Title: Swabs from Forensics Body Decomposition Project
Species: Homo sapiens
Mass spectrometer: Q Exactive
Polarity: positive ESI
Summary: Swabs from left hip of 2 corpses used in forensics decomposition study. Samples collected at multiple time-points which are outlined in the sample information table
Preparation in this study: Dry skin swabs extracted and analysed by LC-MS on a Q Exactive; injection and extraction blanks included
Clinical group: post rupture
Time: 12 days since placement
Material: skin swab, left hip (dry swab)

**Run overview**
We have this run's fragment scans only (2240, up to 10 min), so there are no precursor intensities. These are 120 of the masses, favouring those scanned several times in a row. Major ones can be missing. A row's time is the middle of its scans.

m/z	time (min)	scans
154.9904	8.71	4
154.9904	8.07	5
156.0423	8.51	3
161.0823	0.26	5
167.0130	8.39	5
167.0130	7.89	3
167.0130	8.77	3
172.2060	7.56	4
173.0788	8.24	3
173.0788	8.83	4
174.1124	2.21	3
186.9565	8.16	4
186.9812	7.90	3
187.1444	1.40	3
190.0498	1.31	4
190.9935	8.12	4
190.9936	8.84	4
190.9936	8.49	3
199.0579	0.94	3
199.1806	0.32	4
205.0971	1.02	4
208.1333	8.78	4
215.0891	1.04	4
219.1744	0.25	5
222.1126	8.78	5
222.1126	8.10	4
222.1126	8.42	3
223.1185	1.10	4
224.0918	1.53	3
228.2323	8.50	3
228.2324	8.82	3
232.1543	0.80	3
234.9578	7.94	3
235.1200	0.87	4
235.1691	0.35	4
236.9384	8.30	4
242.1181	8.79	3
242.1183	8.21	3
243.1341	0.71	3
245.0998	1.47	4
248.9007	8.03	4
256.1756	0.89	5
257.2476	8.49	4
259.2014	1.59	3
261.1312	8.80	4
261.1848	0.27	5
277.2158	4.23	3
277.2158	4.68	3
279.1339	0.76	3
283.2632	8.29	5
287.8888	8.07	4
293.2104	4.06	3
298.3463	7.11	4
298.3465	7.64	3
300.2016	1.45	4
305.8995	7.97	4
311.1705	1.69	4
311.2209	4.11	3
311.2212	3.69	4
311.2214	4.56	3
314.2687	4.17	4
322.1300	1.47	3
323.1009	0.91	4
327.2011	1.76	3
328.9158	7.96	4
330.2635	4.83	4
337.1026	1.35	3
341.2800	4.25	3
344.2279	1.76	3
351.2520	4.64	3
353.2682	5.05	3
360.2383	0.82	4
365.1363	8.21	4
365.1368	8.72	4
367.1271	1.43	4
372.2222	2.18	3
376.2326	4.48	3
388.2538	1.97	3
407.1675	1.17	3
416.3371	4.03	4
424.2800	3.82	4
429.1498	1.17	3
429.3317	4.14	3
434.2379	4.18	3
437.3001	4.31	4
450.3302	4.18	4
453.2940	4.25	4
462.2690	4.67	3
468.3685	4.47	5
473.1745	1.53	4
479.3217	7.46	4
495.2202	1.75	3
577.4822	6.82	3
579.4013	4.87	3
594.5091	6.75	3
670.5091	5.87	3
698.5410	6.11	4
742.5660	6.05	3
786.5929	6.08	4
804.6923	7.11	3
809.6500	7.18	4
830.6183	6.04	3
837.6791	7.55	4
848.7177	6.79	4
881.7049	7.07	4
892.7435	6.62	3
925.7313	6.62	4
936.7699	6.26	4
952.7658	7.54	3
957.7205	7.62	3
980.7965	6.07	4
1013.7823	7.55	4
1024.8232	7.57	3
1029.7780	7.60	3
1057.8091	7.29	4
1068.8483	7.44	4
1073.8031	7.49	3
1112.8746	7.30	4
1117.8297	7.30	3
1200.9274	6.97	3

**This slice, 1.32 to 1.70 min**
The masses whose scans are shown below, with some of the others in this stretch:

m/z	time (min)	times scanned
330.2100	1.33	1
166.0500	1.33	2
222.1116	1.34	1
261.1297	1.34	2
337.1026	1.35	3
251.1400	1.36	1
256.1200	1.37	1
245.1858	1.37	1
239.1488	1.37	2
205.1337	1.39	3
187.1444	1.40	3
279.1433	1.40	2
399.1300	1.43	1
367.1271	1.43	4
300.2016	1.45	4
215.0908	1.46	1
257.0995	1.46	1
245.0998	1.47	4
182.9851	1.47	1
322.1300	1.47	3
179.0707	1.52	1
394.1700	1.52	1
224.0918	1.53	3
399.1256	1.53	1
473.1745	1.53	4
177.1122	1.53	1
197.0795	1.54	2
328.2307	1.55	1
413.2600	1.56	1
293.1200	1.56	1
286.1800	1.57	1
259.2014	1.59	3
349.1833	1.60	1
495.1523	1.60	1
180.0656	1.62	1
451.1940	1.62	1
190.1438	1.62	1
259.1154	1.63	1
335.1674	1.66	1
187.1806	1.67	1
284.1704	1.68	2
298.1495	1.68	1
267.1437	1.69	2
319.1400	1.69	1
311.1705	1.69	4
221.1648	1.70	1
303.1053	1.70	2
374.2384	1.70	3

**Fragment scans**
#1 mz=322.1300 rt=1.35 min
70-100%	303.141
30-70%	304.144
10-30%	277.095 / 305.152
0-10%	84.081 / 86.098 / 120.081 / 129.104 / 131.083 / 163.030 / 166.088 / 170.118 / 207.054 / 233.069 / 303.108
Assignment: By mass alone: 120.081 C8H10N+, 84.081 C5H10N+.

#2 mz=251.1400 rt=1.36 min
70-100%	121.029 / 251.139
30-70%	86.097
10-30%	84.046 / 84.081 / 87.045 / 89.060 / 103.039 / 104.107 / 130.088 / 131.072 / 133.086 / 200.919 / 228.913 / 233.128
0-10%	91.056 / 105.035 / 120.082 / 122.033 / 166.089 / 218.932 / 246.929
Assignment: Tentative composition C13H19N2O3+. (p = 0.78).
Peaks: 84.081 C5H10N+ (C8H9NO3 lost); 86.097 C5H12N+ (C8H7NO3 lost); 87.045 C4H7O2+ (C9H12N2O lost); 103.039 C4H7O3+ (C9H12N2 lost); 104.107 C5H14NO+ (C8H5NO2 lost); 105.035 C7H5O+ (C6H14N2O2 lost); 121.029 C7H5O2+ (C6H14N2O lost); 233.128 C13H17N2O2+ (H2O lost); 251.139 C13H19N2O3+ precursor

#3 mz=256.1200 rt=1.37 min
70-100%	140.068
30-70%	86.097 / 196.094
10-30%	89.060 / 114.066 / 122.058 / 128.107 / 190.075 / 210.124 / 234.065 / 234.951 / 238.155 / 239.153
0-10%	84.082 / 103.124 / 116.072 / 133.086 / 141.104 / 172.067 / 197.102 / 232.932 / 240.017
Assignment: By mass alone: 103.124 C5H15N2+, 89.060 C4H9O2+, 86.097 C5H12N+.

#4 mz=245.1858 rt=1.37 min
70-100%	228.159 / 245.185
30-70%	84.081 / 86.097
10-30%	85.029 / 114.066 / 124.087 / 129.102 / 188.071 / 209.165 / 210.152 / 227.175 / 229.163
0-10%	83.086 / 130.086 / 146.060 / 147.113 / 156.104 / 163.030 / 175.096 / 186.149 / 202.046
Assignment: Likely formula C12H24N2O3 ([M+H]+, ion C12H25N2O3+). (p = 0.95).
Peaks: 83.086 C6H11+ (C6H14N2O3 lost); 84.081 C5H10N+ (C7H15NO3 lost); 85.029 C4H5O2+ (C8H20N2O lost); 86.097 C5H12N+ (C7H13NO3 lost); 129.102 C6H13N2O+ (C6H12O2 lost); 130.086 C6H12NO2+ (C6H13NO lost); 147.113 C6H15N2O2+ (C6H10O lost); 186.149 C10H20NO2+ (C2H5NO lost); 209.165 C12H21N2O+ (2 H2O lost); 227.175 C12H23N2O2+ (H2O lost); 228.159 C12H22NO3+ (NH3 lost); 245.185 C12H25N2O3+ precursor
Structure candidates for C12H24N2O3 [M+H]+, most likely first: NCCCCNC(=O)CCCCCCC(=O)O (in silico): 0.15; N-(6-aminohexanoyl)-6-aminohexanoic acid, NCCCCCC(=O)NCCCCCC(=O)O: 0.04; not listed: 0.81

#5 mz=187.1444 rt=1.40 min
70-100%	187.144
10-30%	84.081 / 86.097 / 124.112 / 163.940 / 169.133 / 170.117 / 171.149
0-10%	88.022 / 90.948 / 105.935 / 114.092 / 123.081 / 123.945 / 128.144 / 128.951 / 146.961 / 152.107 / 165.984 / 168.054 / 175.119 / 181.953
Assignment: Tentative composition C9H19N2O2+.

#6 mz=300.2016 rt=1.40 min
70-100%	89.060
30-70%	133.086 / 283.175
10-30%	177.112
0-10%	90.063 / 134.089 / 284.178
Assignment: [M+NH4]+ of C12H26O7: Hexaethylene glycol, OCCOCCOCCOCCOCCOCCO. (p = 0.94). Likely class: Organooxygen compounds.
Peaks: 89.060 C4H9O2+ (*CCOCCO); 283.175 C12H27O7+ (NH3 lost)
Structure candidates for C12H26O7 [M+NH4]+, most likely first: Hexaethylene glycol, OCCOCCOCCOCCOCCOCCO: 0.94; not listed: 0.06

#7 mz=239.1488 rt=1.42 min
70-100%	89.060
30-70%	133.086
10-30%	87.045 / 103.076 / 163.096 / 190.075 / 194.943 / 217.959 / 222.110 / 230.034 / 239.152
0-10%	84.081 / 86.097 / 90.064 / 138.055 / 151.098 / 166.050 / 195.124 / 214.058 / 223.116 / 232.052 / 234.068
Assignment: [M+H]+ of C10H22O6; a weak lead is pentaethylene glycol, OCCOCCOCCOCCOCCO or something close to it. (p = 0.62).
Peaks: 87.045 C4H7O2+; 89.060 C4H9O2+ (C6H14O4 lost); 103.076 C5H11O2+ (C5H12O4 lost); 163.096 C7H15O4+ (C3H8O2 lost); 195.124 C8H19O5+ (C2H4O lost); 239.152 C10H23O6+ precursor
Structure candidates for C10H22O6 [M+H]+, most likely first: pentaethylene glycol, OCCOCCOCCOCCOCCO: 0.43; not listed: 0.57

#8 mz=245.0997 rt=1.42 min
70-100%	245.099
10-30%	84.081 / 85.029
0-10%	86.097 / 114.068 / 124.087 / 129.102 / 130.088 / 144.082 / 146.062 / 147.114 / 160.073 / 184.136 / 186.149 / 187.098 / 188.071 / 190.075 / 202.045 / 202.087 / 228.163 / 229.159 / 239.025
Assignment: By mass alone: 86.097 C5H12N+, 84.081 C5H10N+.

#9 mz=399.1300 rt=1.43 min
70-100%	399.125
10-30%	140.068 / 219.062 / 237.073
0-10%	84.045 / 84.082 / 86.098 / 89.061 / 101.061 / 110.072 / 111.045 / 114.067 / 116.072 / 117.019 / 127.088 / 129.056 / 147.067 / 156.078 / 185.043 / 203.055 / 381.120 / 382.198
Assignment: Losses from the precursor: H2O to 381.120. By mass alone: 127.088 C6H11N2O+, 117.019 C4H5O4+, 116.072 C5H10NO2+, 111.045 C6H7O2+, 101.061 C5H9O2+, 89.061 C4H9O2+, 84.082 C5H10N+, 84.045 C4H6NO+.

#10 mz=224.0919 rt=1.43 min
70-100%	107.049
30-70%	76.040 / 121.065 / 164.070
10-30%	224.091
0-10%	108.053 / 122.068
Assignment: The ion is C11H14NO4+. (p = 1.00).
Peaks: 76.040 C2H6NO2+ (C9H8O2 lost); 107.049 C7H7O+ (C4H7NO3 lost); 121.065 C8H9O+ (C3H5NO3 lost); 164.070 C9H10NO2+ (C2H4O2 lost); 224.091 C11H14NO4+ precursor

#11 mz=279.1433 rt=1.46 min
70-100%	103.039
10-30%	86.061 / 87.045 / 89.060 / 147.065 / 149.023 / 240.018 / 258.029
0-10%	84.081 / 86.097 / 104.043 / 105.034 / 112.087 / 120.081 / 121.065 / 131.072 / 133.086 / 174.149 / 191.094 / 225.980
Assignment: Likely formula C12H22O7 ([M+H]+, ion C12H23O7+). (p = 0.79).
Peaks: 87.045 C4H7O2+ (C8H16O5 lost); 89.060 C4H9O2+ (C8H14O5 lost); 103.039 C4H7O3+ (C8H16O4 lost); 105.034 C7H5O+; 121.065 C8H9O+; 147.065 C6H11O4+ (C6H12O3 lost); 149.023 C8H5O3+
Structure candidates for C12H22O7 [M+H]+, most likely first: 1,4,7,10,13,16-hexaoxacyclooctadecan-2-one, O=C1COCCOCCOCCOCCOCCO1: 0.28; not listed: 0.72

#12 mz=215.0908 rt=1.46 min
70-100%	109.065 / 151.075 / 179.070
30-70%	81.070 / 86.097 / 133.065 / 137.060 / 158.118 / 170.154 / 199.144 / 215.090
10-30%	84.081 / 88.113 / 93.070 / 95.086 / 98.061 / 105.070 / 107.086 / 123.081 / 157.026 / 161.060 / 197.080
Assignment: Losses from the precursor: H2O to 197.080, 2 H2O to 179.070, 3 H2O to 161.060, CH2O2 + H2O to 151.075. By mass alone: 107.086 C8H11+, 105.070 C8H9+, 98.061 C5H8NO+, 95.086 C7H11+, 93.070 C7H9+, 84.081 C5H10N+, 81.070 C6H9+.

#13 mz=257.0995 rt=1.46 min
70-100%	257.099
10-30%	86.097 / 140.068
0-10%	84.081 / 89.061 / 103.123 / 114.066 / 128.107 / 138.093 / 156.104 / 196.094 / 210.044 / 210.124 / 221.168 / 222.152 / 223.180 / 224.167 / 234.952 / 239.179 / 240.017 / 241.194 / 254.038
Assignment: By mass alone: 103.123 C5H15N2+, 86.097 C5H12N+, 84.081 C5H10N+.

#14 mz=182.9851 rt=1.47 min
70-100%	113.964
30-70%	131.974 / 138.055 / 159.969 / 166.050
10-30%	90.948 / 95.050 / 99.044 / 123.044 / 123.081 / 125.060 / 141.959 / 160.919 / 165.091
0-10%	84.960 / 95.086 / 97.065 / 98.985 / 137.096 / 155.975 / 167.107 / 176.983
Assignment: Reads as iron adduct ion (FeC5H7N2O2+). A better scan would help confirm this. (p = 0.93)

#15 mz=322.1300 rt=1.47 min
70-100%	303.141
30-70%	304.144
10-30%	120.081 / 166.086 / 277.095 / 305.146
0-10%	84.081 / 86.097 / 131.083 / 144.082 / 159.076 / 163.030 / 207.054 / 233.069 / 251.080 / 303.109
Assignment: By mass alone: 120.081 C8H10N+, 86.097 C5H12N+, 84.081 C5H10N+.

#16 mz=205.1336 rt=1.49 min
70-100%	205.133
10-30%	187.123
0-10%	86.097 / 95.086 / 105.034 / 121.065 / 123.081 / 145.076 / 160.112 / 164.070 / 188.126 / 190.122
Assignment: Tentative composition C12H17N2O+. A better scan would help confirm this. (p = 0.77).
Peaks: 86.097 C5H12N+ (C7H5NO lost); 95.086 C7H11+ (C5H6N2O lost); 105.034 C7H5O+ (C5H12N2 lost); 121.065 C8H9O+ (C4H8N2 lost); 123.081 C8H11O+ (C4H6N2 lost); 145.076 C9H9N2+ (C3H8O lost); 160.112 C11H14N+ (CH3NO lost); 187.123 C12H15N2+ (H2O lost); 205.133 C12H17N2O+ precursor

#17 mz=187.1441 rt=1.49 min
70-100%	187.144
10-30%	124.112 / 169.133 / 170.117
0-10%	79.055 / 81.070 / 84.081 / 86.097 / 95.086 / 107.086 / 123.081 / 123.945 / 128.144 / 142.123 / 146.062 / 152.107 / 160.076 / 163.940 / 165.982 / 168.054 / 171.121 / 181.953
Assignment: Tentative composition C9H19N2O2+. (p = 0.81).
Peaks: 79.055 C6H7+; 81.070 C6H9+ (C3H10N2O2 lost); 84.081 C5H10N+ (C4H9NO2 lost); 86.097 C5H12N+ (C4H7NO2 lost); 95.086 C7H11+ (C2H8N2O2 lost); 107.086 C8H11+; 123.081 C8H11O+; 124.112 C8H14N+ (CH5NO2 lost); 128.144 C8H18N+ (CHNO2 lost); 142.123 C8H16NO+ (CH3NO lost); 152.107 C9H14NO+ (H2O + NH3 lost); 169.133 C9H17N2O+ (H2O lost); 170.117 C9H16NO2+ (NH3 lost); 187.144 C9H19N2O2+ precursor

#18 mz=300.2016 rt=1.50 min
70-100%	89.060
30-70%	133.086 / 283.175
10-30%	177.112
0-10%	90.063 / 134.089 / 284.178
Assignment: [M+NH4]+ of C12H26O7: Hexaethylene glycol, OCCOCCOCCOCCOCCOCCO. (p = 0.94). Likely class: Organooxygen compounds.
Peaks: 89.060 C4H9O2+ (*CCOCCO); 283.175 C12H27O7+ (NH3 lost)
Structure candidates for C12H26O7 [M+NH4]+, most likely first: Hexaethylene glycol, OCCOCCOCCOCCOCCOCCO: 0.94; not listed: 0.06

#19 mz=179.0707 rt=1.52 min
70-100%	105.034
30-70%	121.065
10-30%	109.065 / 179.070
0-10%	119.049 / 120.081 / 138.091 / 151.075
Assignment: The ion is C10H11O3+. (p = 0.99).
Peaks: 105.034 C7H5O+ (C3H6O2 lost); 109.065 C7H9O+ (C3H2O2 lost); 119.049 C8H7O+ (C2H4O2 lost); 121.065 C8H9O+ (C2H2O2 lost); 151.075 C9H11O2+ (CO lost); 179.070 C10H11O3+ precursor

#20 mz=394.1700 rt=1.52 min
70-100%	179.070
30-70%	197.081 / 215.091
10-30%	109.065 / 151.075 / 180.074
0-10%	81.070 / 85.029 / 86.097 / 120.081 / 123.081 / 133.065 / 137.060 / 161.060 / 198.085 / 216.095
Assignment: [M+NH4]+ of C16H24O10; a weak lead is loganic acid, CC1C(O)CC2C(C(=O)O)=COC(OC3OC(CO)C(O)C(O)C3O)C21 or something close to it. (p = 0.68).
Peaks: 81.070 C6H9+; 85.029 C4H5O2+; 109.065 C7H9O+; 123.081 C8H11O+; 133.065 C9H9O+; 137.060 C8H9O2+; 151.075 C9H11O2+; 161.060 C10H9O2+; 179.070 C10H11O3+; 197.081 C10H13O4+ (C6H15NO6 lost); 215.091 C10H15O5+ (C6H13NO5 lost)
Structure candidates for C16H24O10 [M+NH4]+, most likely first: loganic acid, CC1C(O)CC2C(C(=O)O)=COC(OC3OC(CO)C(O)C(O)C3O)C21: 0.25; Adoxosidic acid, O=C(O)C1=COC(OC2OC(CO)C(O)C(O)C2O)C2C(CO)CCC12: 0.03; not listed: 0.72

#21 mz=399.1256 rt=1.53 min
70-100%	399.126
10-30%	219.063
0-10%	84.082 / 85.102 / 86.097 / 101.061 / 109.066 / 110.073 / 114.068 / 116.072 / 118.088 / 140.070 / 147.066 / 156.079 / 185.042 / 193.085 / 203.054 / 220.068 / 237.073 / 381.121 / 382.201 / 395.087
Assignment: Comes out with scan 20, and together they fit one molecule, C16H24O10, as [M+NH4]+ there and [M+Na]+ here. From this scan alone: Losses from the precursor: C6H10O5 to 237.073, C6H12O6 to 219.063. By mass alone: 101.061 C5H9O2+, 86.097 C5H12N+, 85.102 C6H13+, 84.082 C5H10N+.

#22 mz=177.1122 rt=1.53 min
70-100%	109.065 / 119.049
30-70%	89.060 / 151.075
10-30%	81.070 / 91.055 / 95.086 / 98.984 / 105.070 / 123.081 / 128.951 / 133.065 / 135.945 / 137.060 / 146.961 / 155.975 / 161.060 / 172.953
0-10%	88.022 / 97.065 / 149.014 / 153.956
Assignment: Tentative composition C8H17O4+. Much of the strong signal is not assigned to this ion.

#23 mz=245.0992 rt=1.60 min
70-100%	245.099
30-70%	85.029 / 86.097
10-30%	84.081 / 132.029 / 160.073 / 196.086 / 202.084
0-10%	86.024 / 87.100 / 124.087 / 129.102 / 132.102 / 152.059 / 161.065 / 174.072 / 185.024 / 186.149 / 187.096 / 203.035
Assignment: No annotation.

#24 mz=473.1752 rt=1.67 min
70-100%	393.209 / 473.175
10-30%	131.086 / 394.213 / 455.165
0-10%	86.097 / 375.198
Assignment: Likely formula C16H35O12P ([M+Na]+, ion C16H35NaO12P+). (p = 0.83). Likely class: Organic phosphoric acids and derivatives.
Peaks: 131.086 C10H11+; 375.198 C16H32NaO8+ (H3PO4 lost); 393.209 C16H34NaO9+ (HPO3 lost); 455.165 C16H33NaO11P+ (H2O lost); 473.175 C16H35NaO12P+ precursor
Structure candidates for C16H35O12P [M+Na]+, most likely first: O=P(O)(O)OCCOCCOCCOCCOCCOCCOCCOCCO (in silico): 0.19; not listed: 0.81

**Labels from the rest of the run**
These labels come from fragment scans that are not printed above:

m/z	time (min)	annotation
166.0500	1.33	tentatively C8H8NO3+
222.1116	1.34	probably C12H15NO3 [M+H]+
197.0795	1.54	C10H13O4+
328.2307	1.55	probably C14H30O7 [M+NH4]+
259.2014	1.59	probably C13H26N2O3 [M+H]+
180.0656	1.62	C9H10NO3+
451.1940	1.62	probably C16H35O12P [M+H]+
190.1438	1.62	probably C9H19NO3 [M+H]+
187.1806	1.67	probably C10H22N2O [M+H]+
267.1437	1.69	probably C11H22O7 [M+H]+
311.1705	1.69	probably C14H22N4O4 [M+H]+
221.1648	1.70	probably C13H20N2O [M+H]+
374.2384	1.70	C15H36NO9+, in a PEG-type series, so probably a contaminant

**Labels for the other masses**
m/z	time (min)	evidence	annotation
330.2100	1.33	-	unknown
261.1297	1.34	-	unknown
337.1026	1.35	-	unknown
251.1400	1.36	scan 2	tentatively C13H19N2O3+
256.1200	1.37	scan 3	unknown
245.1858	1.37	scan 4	probably C12H24N2O3 [M+H]+
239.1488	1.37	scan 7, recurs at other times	tentatively pentaethylene glycol or an isomer, C10H22O6 [M+H]+, usually a lab contaminant (perhaps background, or a peak's tail)
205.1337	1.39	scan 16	tentatively C12H17N2O+
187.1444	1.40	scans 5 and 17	tentatively C9H19N2O2+
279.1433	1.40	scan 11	probably C12H22O7 [M+H]+
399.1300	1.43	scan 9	unknown
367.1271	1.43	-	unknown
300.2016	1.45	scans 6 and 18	Hexaethylene glycol, C12H26O7 [M+NH4]+, usually a lab contaminant
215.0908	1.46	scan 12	unknown
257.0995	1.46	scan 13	unknown
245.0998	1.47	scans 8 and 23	unknown
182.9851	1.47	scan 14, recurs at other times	probably an iron adduct ion (perhaps background, or a peak's tail)
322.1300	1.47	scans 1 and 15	unknown
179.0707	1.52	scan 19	C10H11O3+
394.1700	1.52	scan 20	tentatively loganic acid or an isomer, C16H24O10 [M+NH4]+
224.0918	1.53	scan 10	C11H14NO4+
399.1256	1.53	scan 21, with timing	probably [M+Na]+ of the molecule that gives 394.1700 (tentatively loganic acid or an isomer)
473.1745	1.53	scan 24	probably C16H35O12P [M+Na]+
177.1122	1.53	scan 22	tentatively C8H17O4+ (the spectrum may be mixed)
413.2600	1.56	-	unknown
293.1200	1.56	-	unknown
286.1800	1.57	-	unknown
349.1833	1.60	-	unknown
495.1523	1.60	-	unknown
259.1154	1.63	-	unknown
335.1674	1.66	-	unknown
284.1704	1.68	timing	probably [M+NH4]+ of the molecule that gives 267.1437 (C11H22O7)
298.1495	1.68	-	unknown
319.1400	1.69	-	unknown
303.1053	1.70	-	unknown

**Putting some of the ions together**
- At 1.52 min, 2 masses probably come from one molecule, tentatively loganic acid or an isomer (C16H24O10): 394.1700 [M+NH4]+ and 399.1256 [M+Na]+.
- At 1.69 min, 2 masses probably come from one molecule, C11H22O7: 267.1437 [M+H]+ and 284.1704 [M+NH4]+.